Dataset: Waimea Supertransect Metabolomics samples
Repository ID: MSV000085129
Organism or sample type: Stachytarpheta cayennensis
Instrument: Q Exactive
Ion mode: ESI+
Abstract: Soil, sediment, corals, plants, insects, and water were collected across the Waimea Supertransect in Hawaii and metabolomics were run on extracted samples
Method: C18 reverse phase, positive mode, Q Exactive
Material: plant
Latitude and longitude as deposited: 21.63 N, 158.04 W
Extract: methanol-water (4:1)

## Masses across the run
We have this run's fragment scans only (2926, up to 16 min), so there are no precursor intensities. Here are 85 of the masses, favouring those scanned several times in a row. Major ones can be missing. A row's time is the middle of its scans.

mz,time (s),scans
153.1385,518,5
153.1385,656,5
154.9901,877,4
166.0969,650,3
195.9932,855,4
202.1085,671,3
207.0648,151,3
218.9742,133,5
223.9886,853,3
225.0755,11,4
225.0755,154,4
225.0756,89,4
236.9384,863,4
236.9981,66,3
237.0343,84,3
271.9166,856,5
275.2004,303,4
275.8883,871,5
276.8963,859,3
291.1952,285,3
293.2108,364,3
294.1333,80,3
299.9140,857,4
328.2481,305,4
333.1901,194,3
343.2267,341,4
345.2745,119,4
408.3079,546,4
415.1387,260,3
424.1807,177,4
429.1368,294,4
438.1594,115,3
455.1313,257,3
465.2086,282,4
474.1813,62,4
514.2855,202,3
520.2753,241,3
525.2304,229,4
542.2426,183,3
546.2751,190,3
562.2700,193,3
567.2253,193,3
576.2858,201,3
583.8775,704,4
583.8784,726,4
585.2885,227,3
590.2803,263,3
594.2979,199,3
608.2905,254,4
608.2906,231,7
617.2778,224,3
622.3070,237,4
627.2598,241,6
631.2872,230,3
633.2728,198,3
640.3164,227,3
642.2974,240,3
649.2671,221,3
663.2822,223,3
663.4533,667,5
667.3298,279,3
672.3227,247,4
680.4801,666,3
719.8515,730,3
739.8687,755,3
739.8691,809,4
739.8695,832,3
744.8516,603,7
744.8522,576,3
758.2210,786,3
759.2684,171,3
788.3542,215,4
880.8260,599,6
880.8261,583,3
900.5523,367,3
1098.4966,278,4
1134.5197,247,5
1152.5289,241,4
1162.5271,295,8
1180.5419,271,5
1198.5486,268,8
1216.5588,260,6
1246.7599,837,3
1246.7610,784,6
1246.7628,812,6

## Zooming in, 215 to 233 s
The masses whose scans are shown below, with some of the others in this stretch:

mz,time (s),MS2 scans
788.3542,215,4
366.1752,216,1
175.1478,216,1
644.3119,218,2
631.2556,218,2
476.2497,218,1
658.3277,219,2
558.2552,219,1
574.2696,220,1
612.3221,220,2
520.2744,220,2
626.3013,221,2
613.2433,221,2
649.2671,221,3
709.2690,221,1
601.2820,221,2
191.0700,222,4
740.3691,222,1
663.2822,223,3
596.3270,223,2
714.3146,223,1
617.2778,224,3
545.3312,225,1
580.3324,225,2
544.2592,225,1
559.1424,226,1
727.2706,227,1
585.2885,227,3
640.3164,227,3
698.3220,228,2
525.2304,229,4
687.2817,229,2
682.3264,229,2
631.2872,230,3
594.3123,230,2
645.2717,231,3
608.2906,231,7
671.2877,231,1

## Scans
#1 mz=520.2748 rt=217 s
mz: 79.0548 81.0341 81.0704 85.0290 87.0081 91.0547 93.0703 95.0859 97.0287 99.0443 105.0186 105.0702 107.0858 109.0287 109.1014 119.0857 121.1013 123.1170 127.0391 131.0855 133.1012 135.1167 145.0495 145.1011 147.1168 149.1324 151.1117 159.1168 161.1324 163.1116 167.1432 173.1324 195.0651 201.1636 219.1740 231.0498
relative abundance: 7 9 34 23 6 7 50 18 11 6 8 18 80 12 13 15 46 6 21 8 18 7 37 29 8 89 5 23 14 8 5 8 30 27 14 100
C24H42NO11+; most likely C24H38O11 as [M+NH4]+. No structure assigned.
Peak assignments: 79.0548 = C6H7+; 81.0341 = C5H5O+; 81.0704 = C6H9+; 85.0290 = C4H5O2+; 87.0081 = C3H3O3+; 91.0547 = C7H7+; 93.0703 = C7H9+; 95.0859 = C7H11+; 97.0287 = C5H5O2+; 99.0443 = C5H7O2+; 105.0186 = C3H5O4+; 105.0702 = C8H9+; 107.0858 = C8H11+; 109.0287 = C6H5O2+; 109.1014 = C8H13+; 119.0857 = C9H11+; 121.1013 = C9H13+; 123.1170 = C9H15+; 127.0391 = C6H7O3+; 131.0855 = C10H11+; 133.1012 = C10H13+; 135.1167 = C10H15+; 145.0495 = C6H9O4+; 145.1011 = C11H13+; 147.1168 = C11H15+; 149.1324 = C11H17+; 151.1117 = C10H15O+; 159.1168 = C12H15+; 161.1324 = C12H17+; 163.1116 = C11H15O+; 167.1432 = C11H19O+; 173.1324 = C13H17+; 195.0651 = C10H11O4+; 201.1636 = C15H21+; 219.1740 = C15H23O+; 231.0498 = C9H11O7+

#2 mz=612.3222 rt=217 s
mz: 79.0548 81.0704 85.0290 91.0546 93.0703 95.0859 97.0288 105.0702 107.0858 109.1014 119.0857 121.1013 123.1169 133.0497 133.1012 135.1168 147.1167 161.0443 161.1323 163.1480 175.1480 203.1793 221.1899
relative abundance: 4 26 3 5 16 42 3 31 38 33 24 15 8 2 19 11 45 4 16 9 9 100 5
C27H50NO14+; most likely C27H46O14 as [M+NH4]+. No structure assigned.
Peak assignments: 79.0548 = C6H7+; 81.0704 = C6H9+; 91.0546 = C7H7+; 93.0703 = C7H9+; 95.0859 = C7H11+; 105.0702 = C8H9+; 107.0858 = C8H11+; 109.1014 = C8H13+; 119.0857 = C9H11+; 121.1013 = C9H13+; 123.1169 = C9H15+; 133.1012 = C10H13+; 135.1168 = C10H15+; 147.1167 = C11H15+; 161.0443 = C6H9O5+; 161.1323 = C12H17+; 163.1480 = C12H19+; 175.1480 = C13H19+; 203.1793 = C15H23+; 221.1899 = C15H25O+

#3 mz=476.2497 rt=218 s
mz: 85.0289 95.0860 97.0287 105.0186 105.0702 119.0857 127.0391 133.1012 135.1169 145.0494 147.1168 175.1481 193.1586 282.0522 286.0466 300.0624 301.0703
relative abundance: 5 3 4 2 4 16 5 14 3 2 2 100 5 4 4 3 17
C22H38NO10+; most likely C22H34O10 as [M+NH4]+. No structure assigned.
Possible structures for C22H34O10 [M+NH4]+ (probability): CC1=CC(=O)CC(C)(C)C1CCC(C)OC1OC(COC(=O)CC(=O)O)C(O)C(O)C1O: 0.26; none of these: 0.74
Peak assignments: 85.0289 = C4H5O2+; 119.0857 = C9H11+; 127.0391 = C6H7O3+; 133.1012 = C10H13+; 175.1481 = C13H19+; 193.1586 = C13H21O+

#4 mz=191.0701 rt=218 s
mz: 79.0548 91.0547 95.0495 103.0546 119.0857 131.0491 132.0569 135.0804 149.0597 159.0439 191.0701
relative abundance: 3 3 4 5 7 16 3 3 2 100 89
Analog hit: Sinapyl alcohol | COc1cc(C=CCO)cc(OC)c1O | [M+H-H2O]+ | delta -2.0157 | -H2. That gives C11H11O3+. Treat the relationship as a lead only.
Peak assignments: 79.0548 = C6H7+ loss of C5H4O3; 91.0547 = C7H7+ loss of C4H4O3; 95.0495 = C6H7O+ loss of C5H4O2; 103.0546 = C8H7+ loss of C3H4O3; 119.0857 = C9H11+ loss of C2O3; 131.0491 = C9H7O+ loss of C2H4O2; 135.0804 = C9H11O+ loss of C2O2; 149.0597 = C9H9O2+ loss of C2H2O; 159.0439 = C10H7O2+ loss of CH4O; 191.0701 = C11H11O3+ (precursor)

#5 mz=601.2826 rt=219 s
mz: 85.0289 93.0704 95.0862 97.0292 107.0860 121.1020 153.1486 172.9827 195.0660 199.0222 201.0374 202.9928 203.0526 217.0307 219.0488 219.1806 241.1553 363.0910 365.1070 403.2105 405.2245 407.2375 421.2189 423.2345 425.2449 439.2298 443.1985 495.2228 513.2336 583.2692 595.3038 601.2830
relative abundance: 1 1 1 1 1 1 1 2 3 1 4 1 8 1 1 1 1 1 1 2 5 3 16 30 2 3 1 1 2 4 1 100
C27H46NaO13+; most likely C27H46O13 as [M+Na]+. No structure assigned.
Peak assignments: 93.0704 = C7H9+; 195.0660 = C10H11O4+; 201.0374 = C6H10NaO6+; 203.0526 = C6H12NaO6+; 219.0488 = C6H12NaO7+; 403.2105 = C21H32NaO6+ loss of C6H14O7; 405.2245 = C21H34NaO6+ loss of C6H12O7; 421.2189 = C21H34NaO7+ loss of C6H12O6; 423.2345 = C21H36NaO7+ loss of C6H10O6; 439.2298 = C21H36NaO8+ loss of C6H10O5; 495.2228 = C25H35O10+; 513.2336 = C25H37O11+; 601.2830 = C27H46NaO13+ (precursor)

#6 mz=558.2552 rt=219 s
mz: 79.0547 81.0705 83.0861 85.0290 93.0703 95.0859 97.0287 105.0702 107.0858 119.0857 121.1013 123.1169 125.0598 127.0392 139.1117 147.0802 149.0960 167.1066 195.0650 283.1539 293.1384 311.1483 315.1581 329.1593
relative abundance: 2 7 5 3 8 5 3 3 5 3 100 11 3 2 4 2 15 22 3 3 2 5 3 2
Candidate ion formulas, none certain: C26H40NO12+, score 0.53. Top candidate: [M+NH4]+ of C26H36O12. If C26H40NO12+: assigned product ions: 167.1066 C10H15O2+, 149.0960 C10H13O+, 139.1117 C9H15O+, 123.1169 C9H15+, 121.1013 C9H13+, 107.0858 C8H11+, 95.0859 C7H11+, 93.0703 C7H9+, 83.0861 C6H11+, 81.0705 C6H9+.

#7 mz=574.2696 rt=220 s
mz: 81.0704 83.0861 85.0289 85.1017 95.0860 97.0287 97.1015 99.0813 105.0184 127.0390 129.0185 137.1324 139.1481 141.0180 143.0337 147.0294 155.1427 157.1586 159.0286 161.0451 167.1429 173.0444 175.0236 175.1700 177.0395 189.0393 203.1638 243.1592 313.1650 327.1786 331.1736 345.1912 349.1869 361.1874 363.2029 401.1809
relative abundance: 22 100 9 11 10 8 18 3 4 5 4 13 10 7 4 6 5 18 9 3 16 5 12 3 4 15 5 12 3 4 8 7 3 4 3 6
Candidate ion formulas, none certain: C23H44NO15+, score 0.85. Top candidate: [M+NH4]+ of C23H40O15. If C23H44NO15+: fragments: 345.1912 C17H29O7+, 243.1592 C13H23O4+, 203.1638 C11H23O3+, 189.0393 C7H9O6+, 177.0395 C6H9O6+, 175.0236 C6H7O6+, 173.0444 C7H9O5+, 167.1429 C11H19O+, 159.0286 C6H7O5+, 157.1586 C10H21O+, 155.1427 C10H19O+, 147.0294 C5H7O5+, 143.0337 C6H7O4+, 141.0180 C6H5O4+, 139.1481 C10H19+, 137.1324 C10H17+, 129.0185 C5H5O4+, 127.0390 C6H7O3+, 105.0184 C3H5O4+, 97.1015 C7H13+, 97.0287 C5H5O2+, 95.0860 C7H11+, 85.1017 C6H13+, 85.0289 C4H5O2+, 83.0861 C6H11+, 81.0704 C6H9+.

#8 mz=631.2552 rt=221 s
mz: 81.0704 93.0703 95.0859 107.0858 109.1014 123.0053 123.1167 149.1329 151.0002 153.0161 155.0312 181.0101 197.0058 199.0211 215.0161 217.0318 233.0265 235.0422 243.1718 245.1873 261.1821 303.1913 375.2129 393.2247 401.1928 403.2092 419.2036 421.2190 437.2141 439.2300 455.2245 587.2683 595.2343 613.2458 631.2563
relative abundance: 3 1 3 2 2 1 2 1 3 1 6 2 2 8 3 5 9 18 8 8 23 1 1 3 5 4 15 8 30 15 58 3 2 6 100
C27H44NaO15+; most likely C27H44O15 as [M+Na]+. No structure assigned.
Peak assignments: 81.0704 = C6H9+; 95.0859 = C7H11+; 151.0002 = C5H4NaO4+; 155.0312 = C5H8NaO4+; 181.0101 = C6H6NaO5+; 199.0211 = C6H8NaO6+; 215.0161 = C6H8NaO7+; 217.0318 = C6H10NaO7+; 233.0265 = C6H10NaO8+; 235.0422 = C6H12NaO8+; 243.1718 = C15H24NaO+; 245.1873 = C15H26NaO+; 261.1821 = C15H26NaO2+; 393.2247 = C20H34NaO6+; 401.1928 = C21H30NaO6+; 403.2092 = C21H32NaO6+; 419.2036 = C21H32NaO7+; 421.2190 = C21H34NaO7+; 437.2141 = C21H34NaO8+ loss of C6H10O7; 439.2300 = C21H36NaO8+ loss of C6H8O7; 455.2245 = C21H36NaO9+ loss of C6H8O6; 587.2683 = C26H44NaO13+ loss of CO2; 613.2458 = C27H42NaO14+ loss of H2O; 631.2563 = C27H44NaO15+ (precursor)

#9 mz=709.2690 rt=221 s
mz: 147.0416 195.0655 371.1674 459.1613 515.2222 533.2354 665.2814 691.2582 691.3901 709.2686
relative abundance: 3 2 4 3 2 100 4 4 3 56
Ion formula probably C34H45O16+. This ion alone may not settle the call.

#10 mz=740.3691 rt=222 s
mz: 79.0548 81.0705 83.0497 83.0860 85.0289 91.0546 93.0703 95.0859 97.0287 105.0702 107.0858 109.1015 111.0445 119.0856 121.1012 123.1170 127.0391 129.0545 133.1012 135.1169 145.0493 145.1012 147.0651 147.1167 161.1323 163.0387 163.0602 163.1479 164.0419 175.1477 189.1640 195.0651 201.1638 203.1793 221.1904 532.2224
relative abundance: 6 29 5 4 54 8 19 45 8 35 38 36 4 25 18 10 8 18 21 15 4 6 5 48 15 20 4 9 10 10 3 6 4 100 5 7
Candidate ion formulas, none certain: C33H58NO17+, score 0.80. Top candidate: [M+NH4]+ of C33H54O17. If C33H58NO17+: peaks explained: 221.1904 C15H25O+, 203.1793 C15H23+, 195.0651 C10H11O4+, 175.1477 C13H19+, 163.1479 C12H19+, 163.0387 C9H7O3+, 161.1323 C12H17+, 147.1167 C11H15+, 147.0651 C6H11O4+, 145.1012 C11H13+, 135.1169 C10H15+, 133.1012 C10H13+, 129.0545 C6H9O3+, 127.0391 C6H7O3+, 123.1170 C9H15+, 121.1012 C9H13+, 119.0856 C9H11+, 109.1015 C8H13+, 107.0858 C8H11+, 105.0702 C8H9+, 97.0287 C5H5O2+, 95.0859 C7H11+, 93.0703 C7H9+, 91.0546 C7H7+, 85.0289 C4H5O2+, 83.0497 C5H7O+, 81.0705 C6H9+, 79.0548 C6H7+.

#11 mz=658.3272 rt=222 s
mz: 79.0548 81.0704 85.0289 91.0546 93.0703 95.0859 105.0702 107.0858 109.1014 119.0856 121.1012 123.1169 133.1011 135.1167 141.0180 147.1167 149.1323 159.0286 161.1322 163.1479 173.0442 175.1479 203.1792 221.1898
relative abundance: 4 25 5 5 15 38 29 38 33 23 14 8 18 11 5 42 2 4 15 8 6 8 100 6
Ion formula probably C28H52NO16+.
Peak assignments: 79.0548 = C6H7+; 81.0704 = C6H9+; 85.0289 = C4H5O2+; 91.0546 = C7H7+; 93.0703 = C7H9+; 95.0859 = C7H11+; 105.0702 = C8H9+; 107.0858 = C8H11+; 109.1014 = C8H13+; 119.0856 = C9H11+; 121.1012 = C9H13+; 123.1169 = C9H15+; 133.1011 = C10H13+; 135.1167 = C10H15+; 141.0180 = C6H5O4+; 147.1167 = C11H15+; 159.0286 = C6H7O5+; 161.1322 = C12H17+; 163.1479 = C12H19+; 173.0442 = C7H9O5+; 175.1479 = C13H19+; 203.1792 = C15H23+; 221.1898 = C15H25O+

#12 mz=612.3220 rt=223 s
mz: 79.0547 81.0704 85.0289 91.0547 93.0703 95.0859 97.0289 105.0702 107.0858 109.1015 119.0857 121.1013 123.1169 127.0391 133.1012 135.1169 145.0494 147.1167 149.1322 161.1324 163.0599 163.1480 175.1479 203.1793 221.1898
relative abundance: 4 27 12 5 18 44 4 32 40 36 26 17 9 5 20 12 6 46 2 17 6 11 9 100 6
C27H50NO14+; most likely C27H46O14 as [M+NH4]+. No structure assigned.
Peak assignments: 81.0704 = C6H9+; 85.0289 = C4H5O2+; 91.0547 = C7H7+; 93.0703 = C7H9+; 95.0859 = C7H11+; 97.0289 = C5H5O2+; 105.0702 = C8H9+; 107.0858 = C8H11+; 109.1015 = C8H13+; 119.0857 = C9H11+; 121.1013 = C9H13+; 123.1169 = C9H15+; 127.0391 = C6H7O3+; 133.1012 = C10H13+; 135.1169 = C10H15+; 145.0494 = C6H9O4+; 147.1167 = C11H15+; 161.1324 = C12H17+; 163.0599 = C6H11O5+; 163.1480 = C12H19+; 175.1479 = C13H19+; 203.1793 = C15H23+; 221.1898 = C15H25O+

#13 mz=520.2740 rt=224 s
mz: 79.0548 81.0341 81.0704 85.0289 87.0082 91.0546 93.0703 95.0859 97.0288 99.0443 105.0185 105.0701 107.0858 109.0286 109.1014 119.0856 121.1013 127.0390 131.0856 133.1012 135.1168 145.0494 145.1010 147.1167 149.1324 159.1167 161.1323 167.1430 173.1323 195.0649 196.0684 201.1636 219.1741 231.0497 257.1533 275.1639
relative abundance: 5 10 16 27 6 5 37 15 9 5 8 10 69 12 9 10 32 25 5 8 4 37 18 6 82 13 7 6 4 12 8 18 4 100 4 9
C24H42NO11+; most likely C24H38O11 as [M+NH4]+. No structure assigned.
Peak assignments: 79.0548 = C6H7+; 81.0341 = C5H5O+; 81.0704 = C6H9+; 85.0289 = C4H5O2+; 87.0082 = C3H3O3+; 91.0546 = C7H7+; 93.0703 = C7H9+; 95.0859 = C7H11+; 97.0288 = C5H5O2+; 99.0443 = C5H7O2+; 105.0185 = C3H5O4+; 105.0701 = C8H9+; 107.0858 = C8H11+; 109.0286 = C6H5O2+; 109.1014 = C8H13+; 119.0856 = C9H11+; 121.1013 = C9H13+; 127.0390 = C6H7O3+; 131.0856 = C10H11+; 133.1012 = C10H13+; 135.1168 = C10H15+; 145.0494 = C6H9O4+; 145.1010 = C11H13+; 147.1167 = C11H15+; 149.1324 = C11H17+; 159.1167 = C12H15+; 161.1323 = C12H17+; 167.1430 = C11H19O+; 173.1323 = C13H17+; 195.0649 = C10H11O4+; 201.1636 = C15H21+; 219.1741 = C15H23O+; 231.0497 = C9H11O7+; 257.1533 = C17H21O2+; 275.1639 = C17H23O3+

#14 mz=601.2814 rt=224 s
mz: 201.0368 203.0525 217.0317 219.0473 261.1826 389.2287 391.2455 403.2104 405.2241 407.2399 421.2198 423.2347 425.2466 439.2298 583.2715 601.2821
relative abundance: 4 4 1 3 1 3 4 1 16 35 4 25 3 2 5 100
C27H46NaO13+; most likely C27H46O13 as [M+Na]+. No structure assigned.
Peak assignments: 201.0368 = C6H10NaO6+; 203.0525 = C6H12NaO6+; 219.0473 = C6H12NaO7+; 391.2455 = C21H36NaO5+; 405.2241 = C21H34NaO6+ loss of C6H12O7; 407.2399 = C21H36NaO6+ loss of C6H10O7; 421.2198 = C21H34NaO7+ loss of C6H12O6; 423.2347 = C21H36NaO7+ loss of C6H10O6; 439.2298 = C21H36NaO8+ loss of C6H10O5; 583.2715 = C27H44NaO12+ loss of H2O; 601.2821 = C27H46NaO13+ (precursor)

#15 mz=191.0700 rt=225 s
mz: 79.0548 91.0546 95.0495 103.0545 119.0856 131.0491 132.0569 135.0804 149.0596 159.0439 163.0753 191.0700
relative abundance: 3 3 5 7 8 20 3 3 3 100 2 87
Composition C11H11O3+; not identified further.
Peak assignments: 95.0495 = C6H7O+ loss of C5H4O2; 103.0545 = C8H7+ loss of C3H4O3; 119.0856 = C9H11+ loss of C2O3; 131.0491 = C9H7O+ loss of C2H4O2; 159.0439 = C10H7O2+ loss of CH4O; 191.0700 = C11H11O3+ (precursor)

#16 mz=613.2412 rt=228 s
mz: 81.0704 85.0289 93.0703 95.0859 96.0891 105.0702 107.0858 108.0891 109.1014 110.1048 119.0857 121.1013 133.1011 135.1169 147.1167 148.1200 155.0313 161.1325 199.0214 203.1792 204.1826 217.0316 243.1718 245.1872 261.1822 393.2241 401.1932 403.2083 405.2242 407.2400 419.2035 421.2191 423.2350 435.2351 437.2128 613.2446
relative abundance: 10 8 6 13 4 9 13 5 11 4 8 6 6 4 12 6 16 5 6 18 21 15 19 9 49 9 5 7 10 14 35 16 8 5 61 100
Candidate ion formulas, none certain: C34H38NaO9+, score 0.14. Fragments with one fitting formula: 161.1325 C12H17+, 147.1167 C11H15+, 135.1169 C10H15+, 133.1011 C10H13+, 121.1013 C9H13+, 119.0857 C9H11+, 109.1014 C8H13+, 107.0858 C8H11+, 105.0702 C8H9+, 95.0859 C7H11+, 93.0703 C7H9+, 85.0289 C4H5O2+, 81.0704 C6H9+.

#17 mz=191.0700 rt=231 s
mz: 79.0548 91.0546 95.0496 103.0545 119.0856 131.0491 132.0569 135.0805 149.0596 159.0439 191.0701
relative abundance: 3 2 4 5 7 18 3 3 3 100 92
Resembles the [M+H-H2O]+ spectrum of Sinapyl alcohol (COc1cc(C=CCO)cc(OC)c1O, m/z 193.0859); the precursor differs by -H2. Ion formula C11H11O3+. Treat the relationship as a lead only.
Peak assignments: 79.0548 = C6H7+ loss of C5H4O3; 91.0546 = C7H7+ loss of C4H4O3; 95.0496 = C6H7O+ loss of C5H4O2; 103.0545 = C8H7+ loss of C3H4O3; 119.0856 = C9H11+ loss of C2O3; 131.0491 = C9H7O+ loss of C2H4O2; 135.0805 = C9H11O+ loss of C2O2; 149.0596 = C9H9O2+ loss of C2H2O; 159.0439 = C10H7O2+ loss of CH4O; 191.0701 = C11H11O3+ (precursor)

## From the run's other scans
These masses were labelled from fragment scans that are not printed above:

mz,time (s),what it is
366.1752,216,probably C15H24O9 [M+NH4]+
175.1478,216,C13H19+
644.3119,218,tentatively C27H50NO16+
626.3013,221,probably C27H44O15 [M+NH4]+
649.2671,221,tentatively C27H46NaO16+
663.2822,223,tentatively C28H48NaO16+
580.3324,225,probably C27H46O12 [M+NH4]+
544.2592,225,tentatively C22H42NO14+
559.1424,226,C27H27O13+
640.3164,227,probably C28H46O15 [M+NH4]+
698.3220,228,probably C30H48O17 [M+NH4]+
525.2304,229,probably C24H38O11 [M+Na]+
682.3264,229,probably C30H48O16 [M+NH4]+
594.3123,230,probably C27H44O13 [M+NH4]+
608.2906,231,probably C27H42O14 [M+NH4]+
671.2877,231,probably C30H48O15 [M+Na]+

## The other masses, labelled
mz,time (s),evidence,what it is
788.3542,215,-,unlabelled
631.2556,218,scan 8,probably C27H44O15 [M+Na]+
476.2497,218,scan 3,probably C22H34O10 [M+NH4]+
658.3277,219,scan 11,tentatively C28H52NO16+
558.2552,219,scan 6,unlabelled
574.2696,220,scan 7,unlabelled
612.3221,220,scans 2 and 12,probably C27H46O14 [M+NH4]+
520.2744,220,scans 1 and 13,probably C24H38O11 [M+NH4]+
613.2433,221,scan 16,unlabelled
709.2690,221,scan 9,tentatively C34H45O16+
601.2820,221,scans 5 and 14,probably C27H46O13 [M+Na]+
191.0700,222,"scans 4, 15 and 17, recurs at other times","C11H11O3+ (perhaps background, or a peak's tail)"
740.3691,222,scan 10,unlabelled
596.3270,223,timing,probably [M+NH4]+ of the molecule that gives 601.2820 (C27H46O13)
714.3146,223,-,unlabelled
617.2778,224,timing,probably [M+Na]+ of the molecule that gives 612.3221 (C27H46O14)
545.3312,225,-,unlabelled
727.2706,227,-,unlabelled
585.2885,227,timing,probably [M+Na]+ of the molecule that gives 580.3324 (C27H46O12)
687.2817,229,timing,probably [M+Na]+ of the molecule that gives 682.3264 (C30H48O16)
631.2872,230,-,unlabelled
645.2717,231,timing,probably [M+Na]+ of the molecule that gives 640.3164 (C28H46O15)

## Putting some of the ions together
- At 220 s, 2 masses probably come from one molecule, C27H46O14: 612.3221 [M+NH4]+ and 617.2778 [M+Na]+.
- At 221 s, 2 masses probably come from one molecule, C27H46O13: 601.2820 [M+Na]+ and 596.3270 [M+NH4]+.
- At 225 s, 2 masses probably come from one molecule, C27H46O12: 580.3324 [M+NH4]+ and 585.2885 [M+Na]+.
- At 227 s, 2 masses probably come from one molecule, C28H46O15: 640.3164 [M+NH4]+ and 645.2717 [M+Na]+.
- At 229 s, 2 masses probably come from one molecule, C30H48O16: 682.3264 [M+NH4]+ and 687.2817 [M+Na]+.